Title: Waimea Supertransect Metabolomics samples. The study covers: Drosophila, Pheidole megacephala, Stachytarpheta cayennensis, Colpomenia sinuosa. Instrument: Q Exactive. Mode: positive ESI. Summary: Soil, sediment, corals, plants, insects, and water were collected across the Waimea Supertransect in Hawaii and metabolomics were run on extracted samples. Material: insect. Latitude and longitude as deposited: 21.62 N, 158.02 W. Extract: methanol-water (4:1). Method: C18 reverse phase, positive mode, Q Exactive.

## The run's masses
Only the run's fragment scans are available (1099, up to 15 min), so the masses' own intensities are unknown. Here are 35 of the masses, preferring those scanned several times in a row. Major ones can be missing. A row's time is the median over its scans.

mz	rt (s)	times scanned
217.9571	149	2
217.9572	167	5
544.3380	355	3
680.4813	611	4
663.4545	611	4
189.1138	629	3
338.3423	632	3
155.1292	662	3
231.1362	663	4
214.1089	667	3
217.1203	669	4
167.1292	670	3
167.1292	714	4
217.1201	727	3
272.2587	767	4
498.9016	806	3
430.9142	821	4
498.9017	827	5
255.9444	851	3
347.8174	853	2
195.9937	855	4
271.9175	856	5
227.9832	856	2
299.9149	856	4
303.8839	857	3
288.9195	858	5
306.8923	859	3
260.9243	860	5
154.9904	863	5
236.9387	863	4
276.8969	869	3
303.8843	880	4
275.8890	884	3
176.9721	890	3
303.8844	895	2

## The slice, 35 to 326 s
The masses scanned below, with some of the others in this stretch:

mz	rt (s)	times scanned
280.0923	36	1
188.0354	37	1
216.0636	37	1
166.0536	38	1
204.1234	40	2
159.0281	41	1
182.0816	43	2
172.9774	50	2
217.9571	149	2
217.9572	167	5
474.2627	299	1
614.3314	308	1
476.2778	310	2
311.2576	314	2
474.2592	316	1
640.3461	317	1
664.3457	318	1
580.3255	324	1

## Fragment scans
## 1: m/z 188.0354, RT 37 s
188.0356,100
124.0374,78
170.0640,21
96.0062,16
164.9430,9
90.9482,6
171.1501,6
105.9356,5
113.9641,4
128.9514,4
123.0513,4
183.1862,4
Assigned product ions: 124.0374 C4H7NNaO2+, 96.0062 C2H3NNaO2+. [M+Na]+ of C5H11NO3S: Methionine sulfoxide, C[S+]([O-])CCC(N)C(=O)O. Class: Carboxylic acids and derivatives.
Structure candidates for C5H11NO3S [M+Na]+, most likely first:
Methionine sulfoxide, C[S+]([O-])CCC(N)C(=O)O 0.91
other 0.09

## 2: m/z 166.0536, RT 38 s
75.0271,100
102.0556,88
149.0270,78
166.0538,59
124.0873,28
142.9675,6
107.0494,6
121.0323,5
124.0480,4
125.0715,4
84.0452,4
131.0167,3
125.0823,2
Comes out with scan 1, and together they fit one molecule, C5H11NO3S, as [M+Na]+ there and [M+H]+ here. Precursor loses NH3 to 149.0270. Likely Methionine sulfoxide, C[S+]([O-])CCC(N)C(=O)O (C5H11NO3S, [M+H]+). Class: Carboxylic acids and derivatives.
Structure candidates for C5H11NO3S [M+H]+, most likely first:
Methionine sulfoxide, C[S+]([O-])CCC(N)C(=O)O 0.87
other 0.13

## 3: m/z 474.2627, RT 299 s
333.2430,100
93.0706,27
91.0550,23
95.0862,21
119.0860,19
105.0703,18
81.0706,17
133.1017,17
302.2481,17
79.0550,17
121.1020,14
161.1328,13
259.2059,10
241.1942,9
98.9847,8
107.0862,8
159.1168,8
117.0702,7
Assigned ions: 333.2430 C21H33O3+, 93.0706 C7H9+. [M+H]+ of LPE 18:4, C23H40NO7P (rule-based lipid annotation).

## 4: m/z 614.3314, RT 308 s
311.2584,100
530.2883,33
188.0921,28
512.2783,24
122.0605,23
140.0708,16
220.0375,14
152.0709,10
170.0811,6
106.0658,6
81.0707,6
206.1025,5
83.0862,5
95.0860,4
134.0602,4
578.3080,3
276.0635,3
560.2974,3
Ion C27H53NO12P+, likely [M+H]+ of C27H52NO12P; structure open. Class: Glycerophospholipids.
Structure candidates for C27H52NO12P [M+H]+, most likely first:
CCCCCCC=CCCCCCCCC(=O)OCC(O)COP(=O)(O)OCCNCC1(O)OCC(O)C(O)C1O (in silico) 0.13
CCCCCCC=CCCCCCCCC(=O)OC(CO)COP(=O)(O)OCCNCC1(O)OCC(O)C(O)C1O (in silico) 0.06
other 0.81

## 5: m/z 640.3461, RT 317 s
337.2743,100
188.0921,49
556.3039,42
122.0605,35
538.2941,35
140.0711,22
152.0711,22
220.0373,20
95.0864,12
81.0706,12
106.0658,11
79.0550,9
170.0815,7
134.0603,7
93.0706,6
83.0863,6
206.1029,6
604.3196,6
Assigned ions: 538.2941 C28H45NO7P+, 337.2743 C21H37O3+, 188.0921 C8H14NO4+, 152.0711 C8H10NO2+, 140.0711 C7H10NO2+, 122.0605 C7H8NO+. Ion C29H55NO12P+, likely [M+H]+ of C29H54NO12P; structure open.
Structure candidates for C29H54NO12P [M+H]+, most likely first:
CCCCCC=CCC=CCCCCCCCC(=O)OCC(O)COP(=O)(O)OCCNCC1(O)OCC(O)C(O)C1O 0.39
CCCCCC=CCC=CCCCCCCCC(=O)OC(CO)COP(=O)(O)OCCNCC1(O)OCC(O)C(O)C1O 0.27
Hexosyl LPE 18:2, CCCCCC=CCC=CCCCCCCCC(=O)OC(CO)COP(=O)(O)OCCNC1OC(CO)C(O)C(O)C1O 0.06
other 0.28

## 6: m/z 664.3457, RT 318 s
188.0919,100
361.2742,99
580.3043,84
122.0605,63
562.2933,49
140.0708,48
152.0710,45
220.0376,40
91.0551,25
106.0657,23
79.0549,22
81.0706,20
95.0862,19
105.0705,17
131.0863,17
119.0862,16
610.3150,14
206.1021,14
Peaks explained: 580.3043 C30H47NO8P+, 361.2742 C23H37O3+, 188.0919 C8H14NO4+. Ion C31H55NO12P+, likely [M+H]+ of C31H54NO12P; structure open.
Structure candidates for C31H54NO12P [M+H]+, most likely first:
CCCCCC=CCC=CCC=CCC=CCCCC(=O)OC(CO)COP(=O)(O)OCCNCC1(O)OCC(O)C(O)C1O (in silico) 0.14
CCCCCC=CCC=CCC=CCC=CCCCC(=O)OCC(O)COP(=O)(O)OCCNCC1(O)OCC(O)C(O)C1O (in silico) 0.08
other 0.78

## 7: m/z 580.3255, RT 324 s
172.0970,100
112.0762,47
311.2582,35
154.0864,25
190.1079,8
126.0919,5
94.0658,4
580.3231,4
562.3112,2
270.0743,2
Peaks explained: 172.0970 C8H14NO3+, 112.0762 C6H10NO+. Composition C27H51NO10P+; not identified further. Class: Glycerophospholipids.

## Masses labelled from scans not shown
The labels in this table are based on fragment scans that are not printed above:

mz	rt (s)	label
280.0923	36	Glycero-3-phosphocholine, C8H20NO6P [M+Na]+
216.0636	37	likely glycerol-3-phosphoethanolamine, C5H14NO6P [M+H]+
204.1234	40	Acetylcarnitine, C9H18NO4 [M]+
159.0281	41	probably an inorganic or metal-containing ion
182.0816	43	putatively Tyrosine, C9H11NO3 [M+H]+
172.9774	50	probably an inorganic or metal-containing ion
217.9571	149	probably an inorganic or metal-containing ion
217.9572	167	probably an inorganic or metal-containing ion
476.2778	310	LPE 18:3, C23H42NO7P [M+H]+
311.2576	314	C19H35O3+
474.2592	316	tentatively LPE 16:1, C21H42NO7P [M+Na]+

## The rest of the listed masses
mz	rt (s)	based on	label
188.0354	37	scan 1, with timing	probably [M+Na]+ of the molecule that gives 166.0536 (likely Methionine sulfoxide)
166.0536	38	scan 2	likely Methionine sulfoxide, C5H11NO3S [M+H]+
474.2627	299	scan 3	LPE 18:4, C23H40NO7P [M+H]+
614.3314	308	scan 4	probably C27H52NO12P [M+H]+
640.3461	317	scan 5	probably C29H54NO12P [M+H]+
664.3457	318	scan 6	probably C31H54NO12P [M+H]+
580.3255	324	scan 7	C27H51NO10P+

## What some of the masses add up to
- At 38 s, 2 masses probably come from one molecule, likely Methionine sulfoxide (C5H11NO3S): 166.0536 [M+H]+ and 188.0354 [M+Na]+.